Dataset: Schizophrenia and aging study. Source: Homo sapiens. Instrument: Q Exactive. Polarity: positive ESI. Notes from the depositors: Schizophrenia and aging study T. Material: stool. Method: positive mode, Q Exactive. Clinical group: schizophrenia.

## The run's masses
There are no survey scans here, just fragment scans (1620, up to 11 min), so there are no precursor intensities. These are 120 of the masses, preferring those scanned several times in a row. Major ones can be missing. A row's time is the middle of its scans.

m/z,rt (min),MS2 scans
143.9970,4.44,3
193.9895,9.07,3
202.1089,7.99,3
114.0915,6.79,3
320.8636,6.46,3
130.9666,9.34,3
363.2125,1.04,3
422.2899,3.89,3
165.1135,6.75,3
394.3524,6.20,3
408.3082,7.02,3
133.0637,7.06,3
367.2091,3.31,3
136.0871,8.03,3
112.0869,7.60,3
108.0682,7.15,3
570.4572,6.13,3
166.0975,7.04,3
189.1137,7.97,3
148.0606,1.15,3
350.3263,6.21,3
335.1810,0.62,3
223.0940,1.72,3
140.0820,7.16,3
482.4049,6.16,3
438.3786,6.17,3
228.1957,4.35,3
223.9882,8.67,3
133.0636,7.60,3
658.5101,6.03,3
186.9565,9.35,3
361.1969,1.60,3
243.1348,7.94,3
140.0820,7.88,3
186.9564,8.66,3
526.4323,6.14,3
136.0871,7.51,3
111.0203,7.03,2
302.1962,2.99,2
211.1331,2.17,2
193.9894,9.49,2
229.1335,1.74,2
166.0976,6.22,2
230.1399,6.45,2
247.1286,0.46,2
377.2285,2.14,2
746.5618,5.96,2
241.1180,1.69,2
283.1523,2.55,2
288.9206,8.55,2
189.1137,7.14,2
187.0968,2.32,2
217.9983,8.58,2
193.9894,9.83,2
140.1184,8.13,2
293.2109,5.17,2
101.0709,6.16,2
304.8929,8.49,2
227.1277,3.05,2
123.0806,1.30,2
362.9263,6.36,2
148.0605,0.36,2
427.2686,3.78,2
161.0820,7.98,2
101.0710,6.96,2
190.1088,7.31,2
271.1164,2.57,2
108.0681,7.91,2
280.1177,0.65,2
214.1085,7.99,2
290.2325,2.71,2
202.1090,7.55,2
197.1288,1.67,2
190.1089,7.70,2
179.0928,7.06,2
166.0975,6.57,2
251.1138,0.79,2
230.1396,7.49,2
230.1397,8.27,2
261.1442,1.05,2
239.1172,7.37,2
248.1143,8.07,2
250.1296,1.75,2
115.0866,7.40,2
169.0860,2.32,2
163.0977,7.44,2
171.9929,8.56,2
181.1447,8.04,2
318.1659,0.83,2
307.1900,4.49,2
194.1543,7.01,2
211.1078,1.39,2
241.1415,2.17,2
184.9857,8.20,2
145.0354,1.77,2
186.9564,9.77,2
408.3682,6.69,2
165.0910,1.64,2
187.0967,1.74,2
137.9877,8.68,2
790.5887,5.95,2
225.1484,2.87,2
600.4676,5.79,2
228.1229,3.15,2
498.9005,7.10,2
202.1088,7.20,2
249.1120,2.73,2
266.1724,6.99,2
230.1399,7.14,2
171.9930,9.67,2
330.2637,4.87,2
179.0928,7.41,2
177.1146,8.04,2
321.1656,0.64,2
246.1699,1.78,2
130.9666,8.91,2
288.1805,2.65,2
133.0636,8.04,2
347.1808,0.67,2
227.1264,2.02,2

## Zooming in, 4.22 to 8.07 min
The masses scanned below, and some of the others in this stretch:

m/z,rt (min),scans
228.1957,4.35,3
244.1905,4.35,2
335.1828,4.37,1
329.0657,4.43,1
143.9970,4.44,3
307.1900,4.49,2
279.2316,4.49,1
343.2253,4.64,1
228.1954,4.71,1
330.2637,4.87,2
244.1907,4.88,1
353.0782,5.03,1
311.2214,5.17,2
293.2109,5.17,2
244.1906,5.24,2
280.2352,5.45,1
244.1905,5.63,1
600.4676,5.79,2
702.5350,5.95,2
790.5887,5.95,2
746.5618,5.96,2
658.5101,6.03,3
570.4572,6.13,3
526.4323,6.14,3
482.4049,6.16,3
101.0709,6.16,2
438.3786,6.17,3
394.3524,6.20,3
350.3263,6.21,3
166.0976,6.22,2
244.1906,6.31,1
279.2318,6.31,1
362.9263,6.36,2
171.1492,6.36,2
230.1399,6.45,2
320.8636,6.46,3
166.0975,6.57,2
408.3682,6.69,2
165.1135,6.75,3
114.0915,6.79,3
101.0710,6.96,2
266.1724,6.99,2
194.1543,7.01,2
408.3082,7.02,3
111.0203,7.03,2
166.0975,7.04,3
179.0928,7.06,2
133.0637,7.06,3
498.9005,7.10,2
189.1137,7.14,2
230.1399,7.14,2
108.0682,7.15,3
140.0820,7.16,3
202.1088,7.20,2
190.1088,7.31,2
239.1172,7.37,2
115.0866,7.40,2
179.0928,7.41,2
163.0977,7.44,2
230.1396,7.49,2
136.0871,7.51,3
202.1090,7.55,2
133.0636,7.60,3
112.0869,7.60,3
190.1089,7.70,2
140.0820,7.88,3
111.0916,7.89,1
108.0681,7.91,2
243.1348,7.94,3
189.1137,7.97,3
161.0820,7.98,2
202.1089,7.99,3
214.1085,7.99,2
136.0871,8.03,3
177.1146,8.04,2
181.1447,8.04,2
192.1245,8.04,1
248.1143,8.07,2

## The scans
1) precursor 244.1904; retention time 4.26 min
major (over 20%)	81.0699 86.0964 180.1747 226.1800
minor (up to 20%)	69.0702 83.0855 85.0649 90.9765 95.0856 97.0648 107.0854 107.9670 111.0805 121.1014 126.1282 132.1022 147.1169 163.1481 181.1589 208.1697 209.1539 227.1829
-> Likely formula C13H25NO3 ([M+H]+, ion C13H26NO3+). Confidence 0.82.
Peak formulas, by exact mass: m/z 69.0702 C5H9+ | m/z 81.0699 C6H9+ | m/z 83.0855 C6H11+ | m/z 85.0649 C5H9O+ | m/z 86.0964 C5H12N+ | m/z 95.0856 C7H11+ | m/z 97.0648 C6H9O+ | m/z 107.0854 C8H11+ | m/z 111.0805 C7H11O+ | m/z 121.1014 C9H13+ | m/z 126.1282 C8H16N+ | m/z 132.1022 C6H14NO2+ | m/z 147.1169 C11H15+ | m/z 163.1481 C12H19+ | m/z 180.1747 C12H22N+ loss of CH2O2 + H2O | m/z 181.1589 C12H21O+ loss of CH5NO2 | m/z 208.1697 C13H22NO+ loss of 2 H2O | m/z 209.1539 C13H21O2+ loss of H2O + NH3 | m/z 226.1800 C13H24NO2+ loss of H2O

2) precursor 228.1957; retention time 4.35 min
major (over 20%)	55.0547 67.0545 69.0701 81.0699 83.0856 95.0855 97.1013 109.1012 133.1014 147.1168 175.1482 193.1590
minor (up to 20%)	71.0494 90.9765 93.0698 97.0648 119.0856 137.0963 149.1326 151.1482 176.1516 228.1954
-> Composition C13H26NO2+; not identified further. Confidence 1.00. Class: Fatty Acyls.
Peak formulas, by exact mass: m/z 55.0547 C4H7+ | m/z 67.0545 C5H7+ | m/z 69.0701 C5H9+ | m/z 71.0494 C4H7O+ | m/z 81.0699 C6H9+ | m/z 83.0856 C6H11+ | m/z 93.0698 C7H9+ | m/z 95.0855 C7H11+ | m/z 97.0648 C6H9O+ | m/z 97.1013 C7H13+ | m/z 109.1012 C8H13+ | m/z 119.0856 C9H11+ | m/z 133.1014 C10H13+ | m/z 147.1168 C11H15+ | m/z 149.1326 C11H17+ | m/z 151.1482 C11H19+ loss of C2H7NO2 | m/z 175.1482 C13H19+ loss of 2 H2O + NH3 | m/z 193.1590 C13H21O+ loss of H2O + NH3 | m/z 228.1954 precursor

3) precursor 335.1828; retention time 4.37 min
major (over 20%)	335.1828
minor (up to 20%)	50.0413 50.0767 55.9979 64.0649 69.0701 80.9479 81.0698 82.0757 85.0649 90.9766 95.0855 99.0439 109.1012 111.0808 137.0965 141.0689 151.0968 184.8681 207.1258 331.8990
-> Composition C17H28NaO5+; not identified further. Another ion of the same compound would help confirm this.

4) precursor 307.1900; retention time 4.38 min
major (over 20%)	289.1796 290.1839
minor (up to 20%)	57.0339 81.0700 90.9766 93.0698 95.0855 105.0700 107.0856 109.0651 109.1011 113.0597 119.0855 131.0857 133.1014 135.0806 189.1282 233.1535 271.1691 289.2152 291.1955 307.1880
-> Composition C18H27O4+; not identified further. Confidence 0.99.
Peak formulas, by exact mass: m/z 57.0339 C3H5O+ | m/z 81.0700 C6H9+ | m/z 93.0698 C7H9+ | m/z 95.0855 C7H11+ | m/z 105.0700 C8H9+ | m/z 107.0856 C8H11+ | m/z 109.0651 C7H9O+ | m/z 109.1011 C8H13+ | m/z 113.0597 C6H9O2+ | m/z 119.0855 C9H11+ | m/z 131.0857 C10H11+ | m/z 133.1014 C10H13+ | m/z 135.0806 C9H11O+ | m/z 189.1282 C13H17O+ | m/z 233.1535 C15H21O2+ loss of C3H6O2 | m/z 271.1691 C18H23O2+ loss of 2 H2O | m/z 289.1796 C18H25O3+ loss of H2O | m/z 307.1880 precursor

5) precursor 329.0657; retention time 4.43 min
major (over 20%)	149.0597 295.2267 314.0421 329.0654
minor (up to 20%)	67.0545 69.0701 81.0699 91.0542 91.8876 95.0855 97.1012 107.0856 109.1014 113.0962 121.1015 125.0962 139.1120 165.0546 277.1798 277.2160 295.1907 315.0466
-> Ion formula probably C17H13O7+.

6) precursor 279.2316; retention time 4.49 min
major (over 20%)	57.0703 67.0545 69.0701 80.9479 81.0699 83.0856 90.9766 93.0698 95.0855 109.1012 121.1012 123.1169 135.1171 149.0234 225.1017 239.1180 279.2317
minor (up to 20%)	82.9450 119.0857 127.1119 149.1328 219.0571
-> Composition C18H31O2+; not identified further. Confidence 1.00. Class: Fatty Acyls.
Peak formulas, by exact mass: m/z 57.0703 C4H9+ | m/z 67.0545 C5H7+ | m/z 69.0701 C5H9+ | m/z 81.0699 C6H9+ | m/z 83.0856 C6H11+ | m/z 93.0698 C7H9+ | m/z 95.0855 C7H11+ | m/z 109.1012 C8H13+ | m/z 119.0857 C9H11+ | m/z 121.1012 C9H13+ | m/z 123.1169 C9H15+ | m/z 127.1119 C8H15O+ | m/z 135.1171 C10H15+ | m/z 149.1328 C11H17+ | m/z 279.2317 precursor

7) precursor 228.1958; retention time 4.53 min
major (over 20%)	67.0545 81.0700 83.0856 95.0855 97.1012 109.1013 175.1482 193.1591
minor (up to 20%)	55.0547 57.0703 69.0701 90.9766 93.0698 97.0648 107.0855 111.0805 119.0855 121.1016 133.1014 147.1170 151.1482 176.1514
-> Composition C13H26NO2+; not identified further. Confidence 1.00. Class: Fatty Acyls.
Peak formulas, by exact mass: m/z 55.0547 C4H7+ | m/z 57.0703 C4H9+ | m/z 67.0545 C5H7+ | m/z 69.0701 C5H9+ | m/z 81.0700 C6H9+ | m/z 83.0856 C6H11+ | m/z 93.0698 C7H9+ | m/z 95.0855 C7H11+ | m/z 97.0648 C6H9O+ | m/z 97.1012 C7H13+ | m/z 107.0855 C8H11+ | m/z 109.1013 C8H13+ | m/z 111.0805 C7H11O+ | m/z 119.0855 C9H11+ | m/z 121.1016 C9H13+ | m/z 133.1014 C10H13+ | m/z 147.1170 C11H15+ | m/z 151.1482 C11H19+ loss of C2H7NO2 | m/z 175.1482 C13H19+ loss of 2 H2O + NH3 | m/z 193.1591 C13H21O+ loss of H2O + NH3

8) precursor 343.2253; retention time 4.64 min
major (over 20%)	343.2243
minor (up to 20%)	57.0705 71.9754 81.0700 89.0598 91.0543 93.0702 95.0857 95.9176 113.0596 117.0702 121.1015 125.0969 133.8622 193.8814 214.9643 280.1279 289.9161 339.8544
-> Ion formula probably C20H32NaO3+. Another ion of the same compound would help confirm this. Confidence 0.70.
Peak formulas, by exact mass: m/z 57.0705 C4H9+ | m/z 81.0700 C6H9+ | m/z 91.0543 C7H7+ | m/z 93.0702 C7H9+ | m/z 95.0857 C7H11+ | m/z 113.0596 C6H9O2+ | m/z 117.0702 C9H9+ | m/z 121.1015 C9H13+ | m/z 125.0969 C8H13O+ | m/z 343.2243 precursor

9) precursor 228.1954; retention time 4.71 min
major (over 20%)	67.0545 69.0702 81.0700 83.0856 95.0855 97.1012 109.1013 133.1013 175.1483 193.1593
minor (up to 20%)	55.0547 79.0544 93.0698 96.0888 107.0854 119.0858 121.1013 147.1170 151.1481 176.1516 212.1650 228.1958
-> Composition C13H26NO2+; not identified further. Confidence 1.00. Class: Fatty Acyls.
Peak formulas, by exact mass: m/z 55.0547 C4H7+ | m/z 67.0545 C5H7+ | m/z 69.0702 C5H9+ | m/z 79.0544 C6H7+ | m/z 81.0700 C6H9+ | m/z 83.0856 C6H11+ | m/z 93.0698 C7H9+ | m/z 95.0855 C7H11+ | m/z 97.1012 C7H13+ | m/z 107.0854 C8H11+ | m/z 109.1013 C8H13+ | m/z 119.0858 C9H11+ | m/z 121.1013 C9H13+ | m/z 133.1013 C10H13+ | m/z 147.1170 C11H15+ | m/z 151.1481 C11H19+ loss of C2H7NO2 | m/z 175.1483 C13H19+ loss of 2 H2O + NH3 | m/z 193.1593 C13H21O+ loss of H2O + NH3 | m/z 212.1650 C12H22NO2+ loss of CH4 | m/z 228.1958 precursor

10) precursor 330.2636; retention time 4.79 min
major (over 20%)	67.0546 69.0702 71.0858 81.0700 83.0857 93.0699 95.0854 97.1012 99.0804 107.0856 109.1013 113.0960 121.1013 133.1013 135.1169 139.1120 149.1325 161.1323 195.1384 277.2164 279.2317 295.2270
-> Composition C18H36NO4+; not identified further. Confidence 1.00. Class: Fatty Acyls.
Peak formulas, by exact mass: m/z 67.0546 C5H7+ | m/z 69.0702 C5H9+ | m/z 71.0858 C5H11+ | m/z 81.0700 C6H9+ | m/z 83.0857 C6H11+ | m/z 93.0699 C7H9+ | m/z 95.0854 C7H11+ | m/z 97.1012 C7H13+ | m/z 99.0804 C6H11O+ | m/z 107.0856 C8H11+ | m/z 109.1013 C8H13+ | m/z 113.0960 C7H13O+ | m/z 121.1013 C9H13+ | m/z 133.1013 C10H13+ | m/z 135.1169 C10H15+ | m/z 139.1120 C9H15O+ | m/z 149.1325 C11H17+ | m/z 161.1323 C12H17+ | m/z 277.2164 C18H29O2+ loss of 2 H2O + NH3 | m/z 295.2270 C18H31O3+ loss of H2O + NH3

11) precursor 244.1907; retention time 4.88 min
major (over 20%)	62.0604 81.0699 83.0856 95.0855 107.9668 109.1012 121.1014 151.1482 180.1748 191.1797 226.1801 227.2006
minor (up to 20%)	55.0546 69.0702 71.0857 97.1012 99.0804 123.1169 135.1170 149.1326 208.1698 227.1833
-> Likely formula C13H25NO3 ([M+H]+, ion C13H26NO3+). Confidence 0.82.
Peak formulas, by exact mass: m/z 55.0546 C4H7+ | m/z 62.0604 C2H8NO+ | m/z 69.0702 C5H9+ | m/z 71.0857 C5H11+ | m/z 81.0699 C6H9+ | m/z 83.0856 C6H11+ | m/z 95.0855 C7H11+ | m/z 97.1012 C7H13+ | m/z 99.0804 C6H11O+ | m/z 109.1012 C8H13+ | m/z 121.1014 C9H13+ | m/z 123.1169 C9H15+ | m/z 135.1170 C10H15+ | m/z 149.1326 C11H17+ | m/z 151.1482 C11H19+ loss of C2H7NO3 | m/z 180.1748 C12H22N+ loss of CH2O2 + H2O | m/z 208.1698 C13H22NO+ loss of 2 H2O | m/z 226.1801 C13H24NO2+ loss of H2O

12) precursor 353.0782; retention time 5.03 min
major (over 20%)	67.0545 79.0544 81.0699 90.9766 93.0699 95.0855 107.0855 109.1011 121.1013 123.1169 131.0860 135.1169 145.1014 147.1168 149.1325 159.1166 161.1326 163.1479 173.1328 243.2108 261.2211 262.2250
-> Composition C18H18KO5+; not identified further. Another ion of the same compound would help confirm this. Confidence 0.90.
Peak formulas, by exact mass: m/z 67.0545 C5H7+ | m/z 79.0544 C6H7+ | m/z 81.0699 C6H9+ | m/z 93.0699 C7H9+ | m/z 95.0855 C7H11+ | m/z 107.0855 C8H11+ | m/z 109.1011 C8H13+ | m/z 121.1013 C9H13+ | m/z 131.0860 C10H11+ | m/z 135.1169 C10H15+ | m/z 145.1014 C11H13+ | m/z 147.1168 C11H15+ | m/z 159.1166 C12H15+

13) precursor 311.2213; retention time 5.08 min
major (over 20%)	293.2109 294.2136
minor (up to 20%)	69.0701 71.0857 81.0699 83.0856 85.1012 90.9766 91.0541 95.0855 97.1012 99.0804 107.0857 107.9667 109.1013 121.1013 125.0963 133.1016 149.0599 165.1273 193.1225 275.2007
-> Composition C18H31O4+; not identified further. Confidence 0.99.
Peak formulas, by exact mass: m/z 69.0701 C5H9+ | m/z 71.0857 C5H11+ | m/z 81.0699 C6H9+ | m/z 83.0856 C6H11+ | m/z 85.1012 C6H13+ | m/z 91.0541 C7H7+ | m/z 95.0855 C7H11+ | m/z 97.1012 C7H13+ | m/z 99.0804 C6H11O+ | m/z 107.0857 C8H11+ | m/z 109.1013 C8H13+ | m/z 121.1013 C9H13+ | m/z 125.0963 C8H13O+ | m/z 133.1016 C10H13+ | m/z 149.0599 C9H9O2+ | m/z 165.1273 C11H17O+ | m/z 193.1225 C12H17O2+ | m/z 275.2007 C18H27O2+ loss of 2 H2O | m/z 293.2109 C18H29O3+ loss of H2O

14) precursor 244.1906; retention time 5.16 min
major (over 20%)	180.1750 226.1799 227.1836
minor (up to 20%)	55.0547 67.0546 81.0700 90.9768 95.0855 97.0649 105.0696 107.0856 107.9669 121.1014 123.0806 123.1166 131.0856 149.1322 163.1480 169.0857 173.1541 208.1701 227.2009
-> Likely formula C13H25NO3 ([M+H]+, ion C13H26NO3+). Confidence 0.92. Class: Fatty Acyls.
Ranked candidates for C13H25NO3 [M+H]+: 13-amino-13-oxotridecanoic acid, NC(=O)CCCCCCCCCCCC(=O)O (in silico) (0.13) | N-Undecanoylglycine, CCCCCCCCCCC(=O)NCC(=O)O (0.05) | other (0.82)
Peak formulas, by exact mass: m/z 55.0547 C4H7+ | m/z 67.0546 C5H7+ | m/z 81.0700 C6H9+ | m/z 95.0855 C7H11+ | m/z 97.0649 C6H9O+ | m/z 105.0696 C8H9+ | m/z 107.0856 C8H11+ | m/z 121.1014 C9H13+ | m/z 123.0806 C8H11O+ | m/z 123.1166 C9H15+ | m/z 131.0856 C10H11+ | m/z 149.1322 C11H17+ | m/z 163.1480 C12H19+ | m/z 173.1541 C10H21O2+ loss of C3H5NO | m/z 180.1750 C12H22N+ loss of CH2O2 + H2O | m/z 208.1701 C13H22NO+ loss of 2 H2O | m/z 226.1799 C13H24NO2+ loss of H2O

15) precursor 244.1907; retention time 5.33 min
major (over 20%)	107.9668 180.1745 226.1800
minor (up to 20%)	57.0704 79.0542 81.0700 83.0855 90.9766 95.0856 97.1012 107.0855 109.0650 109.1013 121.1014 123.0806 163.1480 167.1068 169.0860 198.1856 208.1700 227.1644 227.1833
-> Likely formula C13H25NO3 ([M+H]+, ion C13H26NO3+). Confidence 0.95. Class: Fatty Acyls.
Ranked candidates for C13H25NO3 [M+H]+: 13-amino-13-oxotridecanoic acid, NC(=O)CCCCCCCCCCCC(=O)O (in silico) (0.13) | N-Undecanoylglycine, CCCCCCCCCCC(=O)NCC(=O)O (0.05) | other (0.82)
Peak formulas, by exact mass: m/z 57.0704 C4H9+ | m/z 79.0542 C6H7+ | m/z 81.0700 C6H9+ | m/z 83.0855 C6H11+ | m/z 95.0856 C7H11+ | m/z 97.1012 C7H13+ | m/z 107.0855 C8H11+ | m/z 109.0650 C7H9O+ | m/z 109.1013 C8H13+ | m/z 121.1014 C9H13+ | m/z 123.0806 C8H11O+ | m/z 163.1480 C12H19+ | m/z 167.1068 C10H15O2+ | m/z 180.1745 C12H22N+ loss of CH2O2 + H2O | m/z 198.1856 C12H24NO+ loss of CH2O2 | m/z 208.1700 C13H22NO+ loss of 2 H2O | m/z 226.1800 C13H24NO2+ loss of H2O | m/z 227.1644 C13H23O3+ loss of NH3

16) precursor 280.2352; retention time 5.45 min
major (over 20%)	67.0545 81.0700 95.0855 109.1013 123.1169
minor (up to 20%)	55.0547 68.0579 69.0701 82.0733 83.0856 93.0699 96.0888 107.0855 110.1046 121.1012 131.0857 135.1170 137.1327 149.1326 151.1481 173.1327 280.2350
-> Composition C18H31O2+; not identified further. Confidence 0.94. Class: Fatty Acyls. What was isolated is the M+1 isotope of that ion.

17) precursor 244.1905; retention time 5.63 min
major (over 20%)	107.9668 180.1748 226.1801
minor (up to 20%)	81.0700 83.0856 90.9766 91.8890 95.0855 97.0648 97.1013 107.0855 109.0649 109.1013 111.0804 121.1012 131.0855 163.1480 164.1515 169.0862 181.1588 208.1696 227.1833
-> Likely formula C13H25NO3 ([M+H]+, ion C13H26NO3+). Confidence 0.95. Class: Fatty Acyls.
Ranked candidates for C13H25NO3 [M+H]+: 13-amino-13-oxotridecanoic acid, NC(=O)CCCCCCCCCCCC(=O)O (in silico) (0.13) | N-Undecanoylglycine, CCCCCCCCCCC(=O)NCC(=O)O (0.05) | other (0.82)
Peak formulas, by exact mass: m/z 81.0700 C6H9+ | m/z 83.0856 C6H11+ | m/z 95.0855 C7H11+ | m/z 97.0648 C6H9O+ | m/z 97.1013 C7H13+ | m/z 107.0855 C8H11+ | m/z 109.0649 C7H9O+ | m/z 109.1013 C8H13+ | m/z 111.0804 C7H11O+ | m/z 121.1012 C9H13+ | m/z 131.0855 C10H11+ | m/z 163.1480 C12H19+ | m/z 180.1748 C12H22N+ loss of CH2O2 + H2O | m/z 181.1588 C12H21O+ loss of CH5NO2 | m/z 208.1696 C13H22NO+ loss of 2 H2O | m/z 226.1801 C13H24NO2+ loss of H2O

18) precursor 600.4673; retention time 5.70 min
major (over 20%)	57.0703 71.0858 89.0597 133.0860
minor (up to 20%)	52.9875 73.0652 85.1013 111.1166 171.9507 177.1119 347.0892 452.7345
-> [M+NH4]+, C30H62O10, OCCOCCOCCOCCOCCOCCOCCOCCOCCOCCCCCCCCCCCC, Polidocanol [level 2] Branching and double-bond position are not determined by this spectrum. Class: Organooxygen compounds.
Peak formulas, by exact mass: m/z 57.0703 C4H9+ | m/z 71.0858 C5H11+ | m/z 73.0652 C4H9O+ | m/z 85.1013 C6H13+ | m/z 89.0597 C4H9O2+ | m/z 133.0860 C6H13O3+ | m/z 177.1119 C8H17O4+

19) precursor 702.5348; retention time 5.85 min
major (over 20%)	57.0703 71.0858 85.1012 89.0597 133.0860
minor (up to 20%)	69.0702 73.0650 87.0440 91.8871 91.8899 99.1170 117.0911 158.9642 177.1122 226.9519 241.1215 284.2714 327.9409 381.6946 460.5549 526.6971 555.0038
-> Likely formula C35H72O12 ([M+NH4]+, ion C35H76NO12+). Confidence 0.92. Class: Organooxygen compounds.
Peak formulas, by exact mass: m/z 57.0703 C4H9+ | m/z 69.0702 C5H9+ | m/z 71.0858 C5H11+ | m/z 73.0650 C4H9O+ | m/z 85.1012 C6H13+ | m/z 87.0440 C4H7O2+ | m/z 89.0597 C4H9O2+ | m/z 99.1170 C7H15+ | m/z 117.0911 C6H13O2+ | m/z 133.0860 C6H13O3+ | m/z 177.1122 C8H17O4+ | m/z 241.1215 C16H17O2+

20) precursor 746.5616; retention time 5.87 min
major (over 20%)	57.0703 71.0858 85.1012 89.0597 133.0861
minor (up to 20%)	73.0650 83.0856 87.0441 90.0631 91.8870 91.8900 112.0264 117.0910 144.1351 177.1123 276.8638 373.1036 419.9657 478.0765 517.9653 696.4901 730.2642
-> Likely formula C37H76O13 ([M+NH4]+, ion C37H80NO13+). Confidence 0.95. Class: Organooxygen compounds.
Peak formulas, by exact mass: m/z 57.0703 C4H9+ | m/z 71.0858 C5H11+ | m/z 73.0650 C4H9O+ | m/z 83.0856 C6H11+ | m/z 85.1012 C6H13+ | m/z 87.0441 C4H7O2+ | m/z 89.0597 C4H9O2+ | m/z 117.0910 C6H13O2+ | m/z 133.0861 C6H13O3+ | m/z 177.1123 C8H17O4+

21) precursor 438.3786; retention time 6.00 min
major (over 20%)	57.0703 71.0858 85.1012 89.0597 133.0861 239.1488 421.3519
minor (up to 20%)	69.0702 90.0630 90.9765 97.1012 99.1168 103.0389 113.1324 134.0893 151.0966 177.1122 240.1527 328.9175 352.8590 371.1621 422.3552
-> Likely formula C23H48O6 ([M+NH4]+, ion C23H52NO6+). Confidence 0.97. Class: Organooxygen compounds.
Peak formulas, by exact mass: m/z 57.0703 C4H9+ | m/z 69.0702 C5H9+ | m/z 71.0858 C5H11+ | m/z 85.1012 C6H13+ | m/z 97.1012 C7H13+ | m/z 99.1168 C7H15+ | m/z 151.0966 C6H15O4+ | m/z 239.1488 C10H23O6+ | m/z 421.3519 C23H49O6+ loss of NH3

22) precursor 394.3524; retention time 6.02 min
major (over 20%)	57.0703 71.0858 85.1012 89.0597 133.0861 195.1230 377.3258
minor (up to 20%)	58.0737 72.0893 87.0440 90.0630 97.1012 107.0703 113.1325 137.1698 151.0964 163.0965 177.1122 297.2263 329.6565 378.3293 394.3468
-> Likely formula C21H44O5 ([M+NH4]+, ion C21H48NO5+). Confidence 0.99. Class: Organooxygen compounds.
Peak formulas, by exact mass: m/z 57.0703 C4H9+ | m/z 71.0858 C5H11+ | m/z 85.1012 C6H13+ | m/z 87.0440 C4H7O2+ | m/z 107.0703 C4H11O3+ | m/z 151.0964 C6H15O4+ | m/z 195.1230 C8H19O5+ | m/z 377.3258 C21H45O5+ loss of NH3

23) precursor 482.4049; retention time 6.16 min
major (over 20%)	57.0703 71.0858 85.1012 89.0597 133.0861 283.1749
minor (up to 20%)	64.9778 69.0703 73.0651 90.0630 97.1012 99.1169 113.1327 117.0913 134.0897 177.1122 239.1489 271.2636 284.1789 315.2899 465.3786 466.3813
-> Likely formula C25H52O7 ([M+NH4]+, ion C25H56NO7+). Confidence 1.00. Class: Organooxygen compounds.
Peak formulas, by exact mass: m/z 57.0703 C4H9+ | m/z 71.0858 C5H11+ | m/z 85.1012 C6H13+ | m/z 283.1749 C12H27O7+ | m/z 465.3786 C25H53O7+ loss of NH3

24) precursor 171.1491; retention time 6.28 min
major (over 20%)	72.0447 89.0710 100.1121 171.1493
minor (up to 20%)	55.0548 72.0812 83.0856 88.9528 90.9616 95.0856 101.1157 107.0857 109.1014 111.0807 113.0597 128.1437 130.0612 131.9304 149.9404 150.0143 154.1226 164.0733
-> Likely formula C9H18N2O ([M+H]+, ion C9H19N2O+). Confidence 0.87.
Ranked candidates for C9H18N2O [M+H]+: 2-amino-N-cyclohexylpropanamide, CC(N)C(=O)NC1CCCCC1 (0.21) | other (0.79)
Peak formulas, by exact mass: m/z 55.0548 C4H7+ | m/z 72.0447 C3H6NO+ loss of C6H13N | m/z 72.0812 C4H10N+ loss of C5H9NO | m/z 83.0856 C6H11+ loss of C3H8N2O | m/z 89.0710 C3H9N2O+ loss of C6H10 | m/z 95.0856 C7H11+ loss of C2H8N2O | m/z 100.1121 C6H14N+ loss of C3H5NO | m/z 107.0857 C8H11+ | m/z 109.1014 C8H13+ loss of CH6N2O | m/z 111.0807 C7H11O+ loss of C2H8N2 | m/z 128.1437 C8H18N+ loss of HNCO | m/z 154.1226 C9H16NO+ loss of NH3 | m/z 171.1493 precursor

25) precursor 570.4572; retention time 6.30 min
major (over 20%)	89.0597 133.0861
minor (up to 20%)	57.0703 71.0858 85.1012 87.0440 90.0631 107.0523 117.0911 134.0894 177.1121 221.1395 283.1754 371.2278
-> Likely formula C29H60O9 ([M+NH4]+, ion C29H64NO9+). Confidence 0.94. Class: Organooxygen compounds.
Ranked candidates for C29H60O9 [M+NH4]+: CCCCCCCCCCCC(C)OCCOCCOCCOCCOCCOCCOCCOCCO (0.26) | CCCCCCCCCCCCCOCCOCCOCCOCCOCCOCCOCCOCCO (0.14) | CCCCCCCCCCC(CC)OCCOCCOCCOCCOCCOCCOCCOCCO (in silico) (0.04) | CCCCCCC(CCCCCC)OCCOCCOCCOCCOCCOCCOCCOCCO (in silico) (0.03) | other (0.53)
Peak formulas, by exact mass: m/z 57.0703 C4H9+ | m/z 71.0858 C5H11+ | m/z 85.1012 C6H13+ | m/z 87.0440 C4H7O2+ | m/z 89.0597 C4H9O2+ | m/z 133.0861 C6H13O3+ | m/z 177.1121 C8H17O4+ | m/z 371.2278 C16H35O9+

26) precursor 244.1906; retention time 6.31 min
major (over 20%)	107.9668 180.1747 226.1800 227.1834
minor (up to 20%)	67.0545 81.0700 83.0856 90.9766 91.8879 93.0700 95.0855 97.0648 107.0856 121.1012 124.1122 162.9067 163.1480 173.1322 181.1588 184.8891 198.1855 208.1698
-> Likely formula C13H25NO3 ([M+H]+, ion C13H26NO3+). Confidence 0.95. Class: Fatty Acyls.
Ranked candidates for C13H25NO3 [M+H]+: 13-amino-13-oxotridecanoic acid, NC(=O)CCCCCCCCCCCC(=O)O (in silico) (0.13) | N-Undecanoylglycine, CCCCCCCCCCC(=O)NCC(=O)O (0.05) | other (0.82)
Peak formulas, by exact mass: m/z 67.0545 C5H7+ | m/z 81.0700 C6H9+ | m/z 83.0856 C6H11+ | m/z 93.0700 C7H9+ | m/z 95.0855 C7H11+ | m/z 97.0648 C6H9O+ | m/z 107.0856 C8H11+ | m/z 121.1012 C9H13+ | m/z 124.1122 C8H14N+ | m/z 163.1480 C12H19+ | m/z 173.1322 C13H17+ | m/z 180.1747 C12H22N+ loss of CH2O2 + H2O | m/z 181.1588 C12H21O+ loss of CH5NO2 | m/z 198.1855 C12H24NO+ loss of CH2O2 | m/z 208.1698 C13H22NO+ loss of 2 H2O | m/z 226.1800 C13H24NO2+ loss of H2O

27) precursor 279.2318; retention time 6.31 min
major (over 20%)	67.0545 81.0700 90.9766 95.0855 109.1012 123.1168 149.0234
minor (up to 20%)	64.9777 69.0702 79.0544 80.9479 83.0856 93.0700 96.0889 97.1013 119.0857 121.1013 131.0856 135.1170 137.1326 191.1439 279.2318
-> Composition C18H31O2+; not identified further. Confidence 1.00. Class: Fatty Acyls.
Peak formulas, by exact mass: m/z 67.0545 C5H7+ | m/z 69.0702 C5H9+ | m/z 79.0544 C6H7+ | m/z 81.0700 C6H9+ | m/z 83.0856 C6H11+ | m/z 93.0700 C7H9+ | m/z 95.0855 C7H11+ | m/z 97.1013 C7H13+ | m/z 109.1012 C8H13+ | m/z 119.0857 C9H11+ | m/z 121.1013 C9H13+ | m/z 123.1168 C9H15+ | m/z 131.0856 C10H11+ | m/z 135.1170 C10H15+ | m/z 137.1326 C10H17+ | m/z 191.1439 C13H19O+ loss of C5H12O | m/z 279.2318 precursor

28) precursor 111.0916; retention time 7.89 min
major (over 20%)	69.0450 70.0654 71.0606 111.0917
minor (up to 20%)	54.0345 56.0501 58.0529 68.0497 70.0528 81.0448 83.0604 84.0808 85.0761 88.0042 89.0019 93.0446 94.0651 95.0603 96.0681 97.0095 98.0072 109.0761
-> Composition C6H11N2+; not identified further. Confidence 1.00.
Peak formulas, by exact mass: m/z 54.0345 C3H4N+ loss of C3H7N | m/z 56.0501 C3H6N+ loss of C3H5N | m/z 68.0497 C4H6N+ loss of C2H5N | m/z 69.0450 C3H5N2+ loss of C3H6 | m/z 70.0654 C4H8N+ loss of C2H3N | m/z 71.0606 C3H7N2+ loss of C3H4 | m/z 81.0448 C4H5N2+ loss of C2H6 | m/z 83.0604 C4H7N2+ loss of C2H4 | m/z 84.0808 C5H10N+ loss of HCN | m/z 85.0761 C4H9N2+ loss of C2H2 | m/z 94.0651 C6H8N+ loss of NH3 | m/z 95.0603 C5H7N2+ loss of CH4 | m/z 111.0917 precursor

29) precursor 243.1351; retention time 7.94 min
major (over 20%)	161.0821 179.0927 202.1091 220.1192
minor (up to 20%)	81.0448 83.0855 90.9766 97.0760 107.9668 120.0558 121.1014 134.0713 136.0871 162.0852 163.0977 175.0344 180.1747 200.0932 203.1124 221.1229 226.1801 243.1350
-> Composition C12H15N6+; not identified further. Another ion of the same compound would help confirm this. Confidence 0.97.
Peak formulas, by exact mass: m/z 81.0448 C4H5N2+ | m/z 83.0855 C6H11+ | m/z 97.0760 C5H9N2+ | m/z 120.0558 C6H6N3+ | m/z 134.0713 C7H8N3+ | m/z 136.0871 C7H10N3+ | m/z 161.0821 C8H9N4+ loss of C4H6N2 | m/z 163.0977 C8H11N4+ loss of C4H4N2 | m/z 200.0932 C10H10N5+ loss of C2H5N | m/z 202.1091 C10H12N5+ loss of C2H3N | m/z 243.1350 precursor

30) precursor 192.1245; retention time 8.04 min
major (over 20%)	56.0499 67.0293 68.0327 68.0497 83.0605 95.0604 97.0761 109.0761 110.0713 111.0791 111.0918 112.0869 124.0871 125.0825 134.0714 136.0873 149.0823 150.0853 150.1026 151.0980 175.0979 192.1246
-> Ion formula probably C9H14N5+. Confidence 0.59.
Peak formulas, by exact mass: m/z 56.0499 C3H6N+ | m/z 67.0293 C3H3N2+ | m/z 68.0497 C4H6N+ | m/z 83.0605 C4H7N2+ | m/z 95.0604 C5H7N2+ loss of C4H7N3 | m/z 97.0761 C5H9N2+ loss of C4H5N3 | m/z 109.0761 C6H9N2+ loss of C3H5N3 | m/z 110.0713 C5H8N3+ loss of C4H6N2 | m/z 111.0918 C6H11N2+ loss of C3H3N3 | m/z 112.0869 C5H10N3+ loss of C4H4N2 | m/z 124.0871 C6H10N3+ loss of C3H4N2 | m/z 125.0825 C5H9N4+ loss of C4H5N | m/z 134.0714 C7H8N3+ loss of C2H6N2 | m/z 136.0873 C7H10N3+ loss of C2H4N2 | m/z 149.0823 C7H9N4+ loss of C2H5N | m/z 150.1026 C8H12N3+ loss of CH2N2 | m/z 151.0980 C7H11N4+ loss of C2H3N | m/z 175.0979 C9H11N4+ loss of NH3 | m/z 192.1246 precursor

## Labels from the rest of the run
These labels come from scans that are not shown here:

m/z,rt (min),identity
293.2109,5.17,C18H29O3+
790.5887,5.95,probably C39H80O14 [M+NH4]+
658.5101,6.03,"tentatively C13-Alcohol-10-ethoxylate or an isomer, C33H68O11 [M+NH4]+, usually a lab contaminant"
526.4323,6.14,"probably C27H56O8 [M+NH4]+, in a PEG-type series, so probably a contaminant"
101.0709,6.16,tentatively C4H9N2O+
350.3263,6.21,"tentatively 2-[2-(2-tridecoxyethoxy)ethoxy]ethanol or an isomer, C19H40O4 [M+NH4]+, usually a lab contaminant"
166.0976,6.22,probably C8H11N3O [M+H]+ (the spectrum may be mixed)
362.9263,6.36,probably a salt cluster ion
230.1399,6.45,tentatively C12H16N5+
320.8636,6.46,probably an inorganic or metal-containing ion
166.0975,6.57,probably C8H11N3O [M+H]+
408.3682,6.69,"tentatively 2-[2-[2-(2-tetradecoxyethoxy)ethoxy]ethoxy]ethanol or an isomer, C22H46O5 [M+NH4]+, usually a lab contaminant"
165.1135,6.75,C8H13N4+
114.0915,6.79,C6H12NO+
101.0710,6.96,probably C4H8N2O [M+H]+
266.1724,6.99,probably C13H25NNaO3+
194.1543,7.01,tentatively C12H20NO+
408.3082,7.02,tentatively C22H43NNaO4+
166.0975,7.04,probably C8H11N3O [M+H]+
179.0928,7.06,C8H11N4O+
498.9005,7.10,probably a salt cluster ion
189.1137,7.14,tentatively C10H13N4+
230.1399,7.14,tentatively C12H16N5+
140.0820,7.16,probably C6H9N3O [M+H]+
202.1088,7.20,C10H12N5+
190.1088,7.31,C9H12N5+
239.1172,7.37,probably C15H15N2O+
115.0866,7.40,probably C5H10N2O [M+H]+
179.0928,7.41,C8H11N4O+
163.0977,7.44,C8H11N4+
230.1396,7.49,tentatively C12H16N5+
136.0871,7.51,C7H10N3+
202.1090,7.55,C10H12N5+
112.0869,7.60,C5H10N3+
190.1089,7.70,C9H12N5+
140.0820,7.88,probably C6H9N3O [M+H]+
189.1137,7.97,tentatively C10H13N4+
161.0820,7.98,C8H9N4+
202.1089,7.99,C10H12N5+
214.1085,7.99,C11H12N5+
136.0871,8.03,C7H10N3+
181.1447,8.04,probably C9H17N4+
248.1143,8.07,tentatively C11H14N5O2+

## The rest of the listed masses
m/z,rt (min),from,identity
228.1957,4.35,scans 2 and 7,C13H26NO2+
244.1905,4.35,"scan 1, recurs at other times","probably C13H25NO3 [M+H]+ (perhaps background, or a peak's tail)"
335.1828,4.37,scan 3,probably C17H28NaO5+
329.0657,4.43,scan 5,tentatively C17H13O7+
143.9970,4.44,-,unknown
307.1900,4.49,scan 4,C18H27O4+
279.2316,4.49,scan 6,C18H31O2+
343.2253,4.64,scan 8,tentatively C20H32NaO3+
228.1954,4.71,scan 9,C13H26NO2+
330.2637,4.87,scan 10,C18H36NO4+
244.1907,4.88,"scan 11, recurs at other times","probably C13H25NO3 [M+H]+ (perhaps background, or a peak's tail)"
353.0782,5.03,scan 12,probably C18H18KO5+
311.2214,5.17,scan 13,C18H31O4+
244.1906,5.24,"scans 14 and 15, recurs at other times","probably C13H25NO3 [M+H]+ (perhaps background, or a peak's tail)"
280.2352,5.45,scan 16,perhaps an isotope peak of C18H31O2+
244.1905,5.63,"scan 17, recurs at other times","probably C13H25NO3 [M+H]+ (perhaps background, or a peak's tail)"
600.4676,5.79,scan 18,"putatively Polidocanol or an isomer, C30H62O10 [M+NH4]+, usually a lab contaminant"
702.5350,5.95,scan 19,probably C35H72O12 [M+NH4]+
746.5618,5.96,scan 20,probably C37H76O13 [M+NH4]+
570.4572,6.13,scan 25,"probably C29H60O9 [M+NH4]+, in a PEG-type series, so probably a contaminant"
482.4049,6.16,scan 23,"probably C25H52O7 [M+NH4]+, in a PEG-type series, so probably a contaminant"
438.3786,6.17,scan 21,"probably C23H48O6 [M+NH4]+, in a PEG-type series, so probably a contaminant"
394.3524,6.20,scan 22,"probably C21H44O5 [M+NH4]+, in a PEG-type series, so probably a contaminant"
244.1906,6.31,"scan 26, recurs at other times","probably C13H25NO3 [M+H]+ (perhaps background, or a peak's tail)"
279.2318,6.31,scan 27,C18H31O2+
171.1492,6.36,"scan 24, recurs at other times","probably C9H18N2O [M+H]+ (perhaps background, or a peak's tail)"
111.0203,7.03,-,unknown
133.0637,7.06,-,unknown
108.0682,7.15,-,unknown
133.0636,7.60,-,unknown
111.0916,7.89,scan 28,C6H11N2+
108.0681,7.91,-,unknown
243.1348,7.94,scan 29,probably C12H15N6+
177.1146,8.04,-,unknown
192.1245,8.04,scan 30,tentatively C9H14N5+